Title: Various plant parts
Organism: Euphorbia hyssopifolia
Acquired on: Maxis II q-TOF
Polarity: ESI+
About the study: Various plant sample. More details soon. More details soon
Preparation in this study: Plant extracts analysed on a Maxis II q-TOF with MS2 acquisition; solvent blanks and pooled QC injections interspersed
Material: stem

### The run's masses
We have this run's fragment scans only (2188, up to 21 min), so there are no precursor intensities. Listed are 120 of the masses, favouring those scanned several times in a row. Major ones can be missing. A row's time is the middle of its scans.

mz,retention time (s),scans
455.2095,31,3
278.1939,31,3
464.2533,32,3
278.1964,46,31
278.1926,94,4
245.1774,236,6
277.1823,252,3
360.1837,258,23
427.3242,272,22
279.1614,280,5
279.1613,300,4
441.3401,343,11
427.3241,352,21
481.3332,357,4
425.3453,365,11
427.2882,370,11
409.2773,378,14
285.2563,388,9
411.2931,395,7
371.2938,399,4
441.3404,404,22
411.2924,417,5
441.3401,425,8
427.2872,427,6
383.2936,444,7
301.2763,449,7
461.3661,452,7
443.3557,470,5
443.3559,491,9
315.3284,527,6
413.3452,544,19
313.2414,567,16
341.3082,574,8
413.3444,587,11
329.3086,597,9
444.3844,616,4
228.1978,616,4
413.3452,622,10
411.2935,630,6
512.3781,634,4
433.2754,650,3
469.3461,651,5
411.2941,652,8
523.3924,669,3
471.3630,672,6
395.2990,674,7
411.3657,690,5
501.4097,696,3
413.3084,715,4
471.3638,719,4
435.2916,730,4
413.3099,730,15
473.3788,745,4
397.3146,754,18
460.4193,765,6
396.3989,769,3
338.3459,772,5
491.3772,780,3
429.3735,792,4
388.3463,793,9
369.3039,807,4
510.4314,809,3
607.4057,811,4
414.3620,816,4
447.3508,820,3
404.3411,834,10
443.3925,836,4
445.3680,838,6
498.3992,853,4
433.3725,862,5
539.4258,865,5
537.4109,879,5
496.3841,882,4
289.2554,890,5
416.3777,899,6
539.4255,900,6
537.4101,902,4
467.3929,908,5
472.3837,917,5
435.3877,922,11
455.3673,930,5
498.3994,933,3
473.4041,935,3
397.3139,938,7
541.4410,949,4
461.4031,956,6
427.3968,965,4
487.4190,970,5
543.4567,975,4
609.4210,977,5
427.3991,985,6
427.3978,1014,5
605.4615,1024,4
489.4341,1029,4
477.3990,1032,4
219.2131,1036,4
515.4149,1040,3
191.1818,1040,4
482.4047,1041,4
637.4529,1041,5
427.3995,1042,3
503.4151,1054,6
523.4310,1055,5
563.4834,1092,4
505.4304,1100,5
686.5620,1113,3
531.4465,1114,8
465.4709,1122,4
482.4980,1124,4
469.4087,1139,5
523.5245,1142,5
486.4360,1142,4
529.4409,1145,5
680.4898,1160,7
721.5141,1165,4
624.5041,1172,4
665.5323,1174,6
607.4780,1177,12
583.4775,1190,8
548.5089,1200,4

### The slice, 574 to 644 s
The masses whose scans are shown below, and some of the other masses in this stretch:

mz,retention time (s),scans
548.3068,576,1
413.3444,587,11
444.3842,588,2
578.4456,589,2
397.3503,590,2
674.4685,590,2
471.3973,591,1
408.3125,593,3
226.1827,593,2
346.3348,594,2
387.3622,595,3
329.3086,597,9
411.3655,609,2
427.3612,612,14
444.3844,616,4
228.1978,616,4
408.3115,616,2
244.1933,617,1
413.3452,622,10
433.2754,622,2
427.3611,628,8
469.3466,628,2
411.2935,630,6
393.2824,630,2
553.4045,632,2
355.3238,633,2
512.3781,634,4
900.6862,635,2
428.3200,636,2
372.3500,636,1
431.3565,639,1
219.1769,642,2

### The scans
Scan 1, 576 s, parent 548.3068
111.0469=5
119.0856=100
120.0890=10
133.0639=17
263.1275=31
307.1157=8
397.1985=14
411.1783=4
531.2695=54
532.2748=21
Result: Best ion formula, uncertain: C33H42NO6+. This scan alone may not settle the call. Estimated probability 0.79.

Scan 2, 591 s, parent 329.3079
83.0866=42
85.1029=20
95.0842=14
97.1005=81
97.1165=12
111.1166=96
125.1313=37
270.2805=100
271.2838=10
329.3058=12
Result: Likely formula C20H40O3 ([M+H]+, ion C20H41O3+). Estimated probability 0.94. Class: Fatty Acyls.

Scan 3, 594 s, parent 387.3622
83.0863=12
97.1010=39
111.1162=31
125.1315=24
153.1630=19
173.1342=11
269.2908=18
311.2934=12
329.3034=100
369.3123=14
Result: Best ion formula, uncertain: C22H47N2O3+. Another ion of the same compound would help confirm this. Estimated probability 0.67.

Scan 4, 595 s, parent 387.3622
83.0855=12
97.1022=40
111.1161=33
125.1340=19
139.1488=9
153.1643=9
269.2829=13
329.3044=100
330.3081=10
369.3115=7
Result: Best ion formula, uncertain: C22H47N2O3+. Another ion of the same compound would help confirm this. Estimated probability 0.55.

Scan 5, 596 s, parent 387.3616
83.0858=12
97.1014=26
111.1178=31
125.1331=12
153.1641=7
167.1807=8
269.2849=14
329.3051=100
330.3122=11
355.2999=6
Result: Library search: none. No confident formula. Fragments with one fitting formula: 167.1807 C12H23+, 125.1331 C9H17+, 111.1178 C8H15+, 97.1014 C7H13+, 83.0858 C6H11+.

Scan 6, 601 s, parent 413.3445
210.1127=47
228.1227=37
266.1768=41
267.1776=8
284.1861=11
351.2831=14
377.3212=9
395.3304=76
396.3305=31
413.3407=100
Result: Best ion formula, uncertain: C28H45O2+. This scan alone may not settle the call. Some main peaks are unassigned, so the spectrum may be mixed.

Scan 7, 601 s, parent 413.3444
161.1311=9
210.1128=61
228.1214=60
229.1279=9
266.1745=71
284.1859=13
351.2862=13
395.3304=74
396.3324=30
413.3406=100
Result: Best ion formula, uncertain: C28H45O2+. This scan alone may not settle the call. Some main peaks are unassigned, so the spectrum may be mixed.

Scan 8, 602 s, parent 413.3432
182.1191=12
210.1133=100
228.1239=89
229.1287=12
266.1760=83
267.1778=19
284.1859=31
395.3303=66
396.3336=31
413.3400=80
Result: Best ion formula, uncertain: C28H45O2+. This scan alone may not settle the call. Some main peaks are unassigned, so the spectrum may be mixed.

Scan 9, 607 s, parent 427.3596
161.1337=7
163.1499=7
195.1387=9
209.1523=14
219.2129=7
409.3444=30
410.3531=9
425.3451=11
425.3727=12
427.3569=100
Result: Likely formula C29H46O2 ([M+H]+, ion C29H47O2+). Estimated probability 0.87.

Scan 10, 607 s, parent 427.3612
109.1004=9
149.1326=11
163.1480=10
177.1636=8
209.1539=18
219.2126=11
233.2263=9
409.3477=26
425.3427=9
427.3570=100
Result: Likely formula C29H46O2 ([M+H]+, ion C29H47O2+). Estimated probability 0.88.

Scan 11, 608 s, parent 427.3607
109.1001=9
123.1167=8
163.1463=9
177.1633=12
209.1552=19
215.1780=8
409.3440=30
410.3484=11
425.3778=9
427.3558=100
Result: Likely formula C29H46O2 ([M+H]+, ion C29H47O2+). Estimated probability 0.88.

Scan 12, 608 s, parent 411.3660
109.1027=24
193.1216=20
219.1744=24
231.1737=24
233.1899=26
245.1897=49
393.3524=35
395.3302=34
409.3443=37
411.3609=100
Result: The ion is C29H47O+. This scan alone may not settle the call. Estimated probability 0.93.

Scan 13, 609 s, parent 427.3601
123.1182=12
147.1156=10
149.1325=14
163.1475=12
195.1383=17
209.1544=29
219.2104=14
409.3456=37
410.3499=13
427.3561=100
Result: Likely formula C29H46O2 ([M+H]+, ion C29H47O2+). Estimated probability 0.89.

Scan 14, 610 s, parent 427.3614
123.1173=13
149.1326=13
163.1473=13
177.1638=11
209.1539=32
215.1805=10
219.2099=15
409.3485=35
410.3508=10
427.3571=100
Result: Likely formula C29H46O2 ([M+H]+, ion C29H47O2+). Estimated probability 0.89.

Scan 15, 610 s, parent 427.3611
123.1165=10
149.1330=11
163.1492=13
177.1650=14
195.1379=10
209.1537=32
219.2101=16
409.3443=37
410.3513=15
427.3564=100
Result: Likely formula C29H46O2 ([M+H]+, ion C29H47O2+). Estimated probability 0.89.

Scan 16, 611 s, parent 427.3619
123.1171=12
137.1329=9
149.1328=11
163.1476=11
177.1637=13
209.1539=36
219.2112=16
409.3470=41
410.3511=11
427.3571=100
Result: Likely formula C29H46O2 ([M+H]+, ion C29H47O2+). Estimated probability 0.90.

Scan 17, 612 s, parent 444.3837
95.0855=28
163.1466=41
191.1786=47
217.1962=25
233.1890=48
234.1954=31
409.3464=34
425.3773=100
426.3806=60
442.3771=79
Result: The ion is C29H50NO2+. Another ion of the same compound would help confirm this. Estimated probability 0.97.

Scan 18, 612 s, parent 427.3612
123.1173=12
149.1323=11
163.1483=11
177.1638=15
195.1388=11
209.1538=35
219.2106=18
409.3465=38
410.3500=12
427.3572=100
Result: Likely formula C29H46O2 ([M+H]+, ion C29H47O2+). Estimated probability 0.90.

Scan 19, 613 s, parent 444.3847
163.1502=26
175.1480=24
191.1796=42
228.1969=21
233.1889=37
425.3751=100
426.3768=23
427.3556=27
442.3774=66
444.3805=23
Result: The ion is C29H50NO2+. Another ion of the same compound would help confirm this. Estimated probability 0.95.

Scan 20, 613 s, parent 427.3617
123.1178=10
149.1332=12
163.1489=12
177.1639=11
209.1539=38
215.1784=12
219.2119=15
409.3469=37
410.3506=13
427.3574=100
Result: Likely formula C29H46O2 ([M+H]+, ion C29H47O2+). Estimated probability 0.90.

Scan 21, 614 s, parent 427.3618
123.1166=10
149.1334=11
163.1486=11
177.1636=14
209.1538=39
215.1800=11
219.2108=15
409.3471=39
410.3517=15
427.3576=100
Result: Likely formula C29H46O2 ([M+H]+, ion C29H47O2+). Estimated probability 0.90.

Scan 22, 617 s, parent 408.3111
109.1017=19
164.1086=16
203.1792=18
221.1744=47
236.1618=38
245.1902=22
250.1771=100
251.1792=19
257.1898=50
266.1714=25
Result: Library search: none. No confident formula. Fragments with one fitting formula: 109.1017 C8H13+.

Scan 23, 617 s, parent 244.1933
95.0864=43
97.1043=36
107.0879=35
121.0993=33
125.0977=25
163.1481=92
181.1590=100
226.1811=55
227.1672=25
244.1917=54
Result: Best ion formula, uncertain: C13H26NO3+. This scan alone may not settle the call. Estimated probability 0.86.

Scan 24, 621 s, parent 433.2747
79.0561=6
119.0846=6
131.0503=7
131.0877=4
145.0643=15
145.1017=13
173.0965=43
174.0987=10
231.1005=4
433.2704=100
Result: Best ion formula, uncertain: C27H38NaO3+. Estimated probability 0.53.

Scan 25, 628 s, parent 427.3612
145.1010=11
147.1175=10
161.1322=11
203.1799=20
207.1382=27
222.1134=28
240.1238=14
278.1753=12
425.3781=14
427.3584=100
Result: Best ion formula, uncertain: C29H47O2+. Estimated probability 0.65.

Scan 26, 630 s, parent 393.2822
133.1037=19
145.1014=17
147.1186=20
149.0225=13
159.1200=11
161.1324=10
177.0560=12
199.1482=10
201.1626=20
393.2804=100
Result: Best ion formula, uncertain: C27H37O2+. Another ion of the same compound would help confirm this. Estimated probability 0.77.

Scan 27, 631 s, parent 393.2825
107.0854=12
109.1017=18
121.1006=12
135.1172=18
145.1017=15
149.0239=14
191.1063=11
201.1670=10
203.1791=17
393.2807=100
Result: Best ion formula, uncertain: C27H37O2+. Another ion of the same compound would help confirm this. Estimated probability 0.51.

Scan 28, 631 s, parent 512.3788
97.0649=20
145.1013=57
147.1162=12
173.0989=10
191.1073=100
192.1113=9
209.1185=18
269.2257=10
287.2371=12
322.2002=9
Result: Likely formula C32H46O4 ([M+NH4]+, ion C32H50NO4+). Estimated probability 0.83.

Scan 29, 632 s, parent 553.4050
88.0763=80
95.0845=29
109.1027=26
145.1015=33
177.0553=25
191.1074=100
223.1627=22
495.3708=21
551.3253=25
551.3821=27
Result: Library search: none. No confident formula. Fragments with one fitting formula: 109.1027 C8H13+, 88.0763 C4H10NO+.

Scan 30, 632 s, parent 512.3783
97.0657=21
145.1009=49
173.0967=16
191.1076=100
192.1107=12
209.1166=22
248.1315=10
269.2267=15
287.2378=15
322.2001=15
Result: Likely formula C32H46O4 ([M+NH4]+, ion C32H50NO4+). Estimated probability 0.83.

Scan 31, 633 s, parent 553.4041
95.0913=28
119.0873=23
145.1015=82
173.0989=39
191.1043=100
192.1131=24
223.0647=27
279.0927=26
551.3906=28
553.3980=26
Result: Best ion formula, uncertain: C34H53N2O4+. Another ion of the same compound would help confirm this. Estimated probability 0.53.

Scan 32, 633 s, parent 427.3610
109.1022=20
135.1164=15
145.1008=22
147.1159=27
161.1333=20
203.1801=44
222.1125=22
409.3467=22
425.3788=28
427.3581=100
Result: Likely formula C29H46O2 ([M+H]+, ion C29H47O2+). Estimated probability 0.85.

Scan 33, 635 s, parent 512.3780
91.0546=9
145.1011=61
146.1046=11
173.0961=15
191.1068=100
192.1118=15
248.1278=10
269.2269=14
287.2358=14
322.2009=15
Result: Likely formula C32H46O4 ([M+NH4]+, ion C32H50NO4+). Estimated probability 0.83.

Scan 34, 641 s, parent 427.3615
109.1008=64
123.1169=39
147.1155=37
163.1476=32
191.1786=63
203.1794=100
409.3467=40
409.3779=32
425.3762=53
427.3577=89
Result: Likely formula C29H46O2 ([M+H]+, ion C29H47O2+). This scan alone may not settle the call. Estimated probability 0.71.

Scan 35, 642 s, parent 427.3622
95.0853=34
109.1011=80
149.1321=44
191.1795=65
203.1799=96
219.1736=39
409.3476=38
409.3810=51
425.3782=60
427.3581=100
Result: The ion is C29H47O2+. This scan alone may not settle the call. Estimated probability 0.91.
Ranked candidates for C29H46O2 [M+H]+: CC1(C)CCC2C(=O)CC3(C)C(=CCC4C5(C)CCC(O)C(C)(C)C5CCC43C)C2C1 11%; CC(=O)C(C)CCC(C)C1CCC2(C)C3CCC4C(C)C(=O)CCC45CC35CCC12C 4%; CC1(C)CCC2(C)CC=C3C4CCC5C(C)(C)C(O)CC(=O)C5(C)C4CCC3(C)C2C1 4%; not listed 81%

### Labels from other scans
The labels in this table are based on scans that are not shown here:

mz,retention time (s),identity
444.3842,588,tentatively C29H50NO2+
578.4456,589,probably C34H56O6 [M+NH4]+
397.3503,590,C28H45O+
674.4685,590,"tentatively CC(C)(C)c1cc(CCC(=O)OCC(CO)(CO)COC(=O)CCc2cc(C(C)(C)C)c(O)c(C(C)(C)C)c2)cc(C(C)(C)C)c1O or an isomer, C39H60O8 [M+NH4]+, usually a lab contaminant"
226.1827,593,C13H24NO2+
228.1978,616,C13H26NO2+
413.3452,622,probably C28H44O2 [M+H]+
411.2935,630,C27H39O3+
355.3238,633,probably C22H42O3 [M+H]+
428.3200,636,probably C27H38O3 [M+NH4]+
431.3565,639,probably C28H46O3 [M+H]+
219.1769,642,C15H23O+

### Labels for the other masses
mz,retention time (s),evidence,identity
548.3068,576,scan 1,tentatively C33H42NO6+
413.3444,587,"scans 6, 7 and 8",tentatively C28H45O2+ (the spectrum may be mixed)
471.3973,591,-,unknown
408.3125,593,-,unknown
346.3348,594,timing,probably [M+NH4]+ of the molecule that gives 329.3086 (C20H40O3)
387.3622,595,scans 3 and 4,tentatively C22H47N2O3+
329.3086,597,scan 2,probably C20H40O3 [M+H]+
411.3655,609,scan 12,probably C29H47O+
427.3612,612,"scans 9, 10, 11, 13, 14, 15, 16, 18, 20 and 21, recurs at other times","probably C29H46O2 [M+H]+ (perhaps background, or a peak's tail)"
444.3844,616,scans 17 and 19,probably C29H50NO2+
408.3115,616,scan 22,unknown
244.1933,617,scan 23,tentatively C13H26NO3+
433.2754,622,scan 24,tentatively C27H38NaO3+
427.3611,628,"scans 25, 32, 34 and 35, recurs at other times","probably C29H46O2 [M+H]+ (perhaps background, or a peak's tail)"
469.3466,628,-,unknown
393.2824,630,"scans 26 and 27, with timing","tentatively C27H37O2+, though it may just be [M+K]+ of the molecule that gives 355.3238 (C22H42O3)"
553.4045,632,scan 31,tentatively C34H53N2O4+
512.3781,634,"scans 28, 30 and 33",probably C32H46O4 [M+NH4]+
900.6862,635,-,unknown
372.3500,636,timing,probably [M+NH4]+ of the molecule that gives 355.3238 (C22H42O3)

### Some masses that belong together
- At 597 s, 2 masses probably come from one molecule, C20H40O3: 329.3086 [M+H]+ and 346.3348 [M+NH4]+.
- At 633 s, 2 masses probably come from one molecule, C22H42O3: 355.3238 [M+H]+ and 372.3500 [M+NH4]+.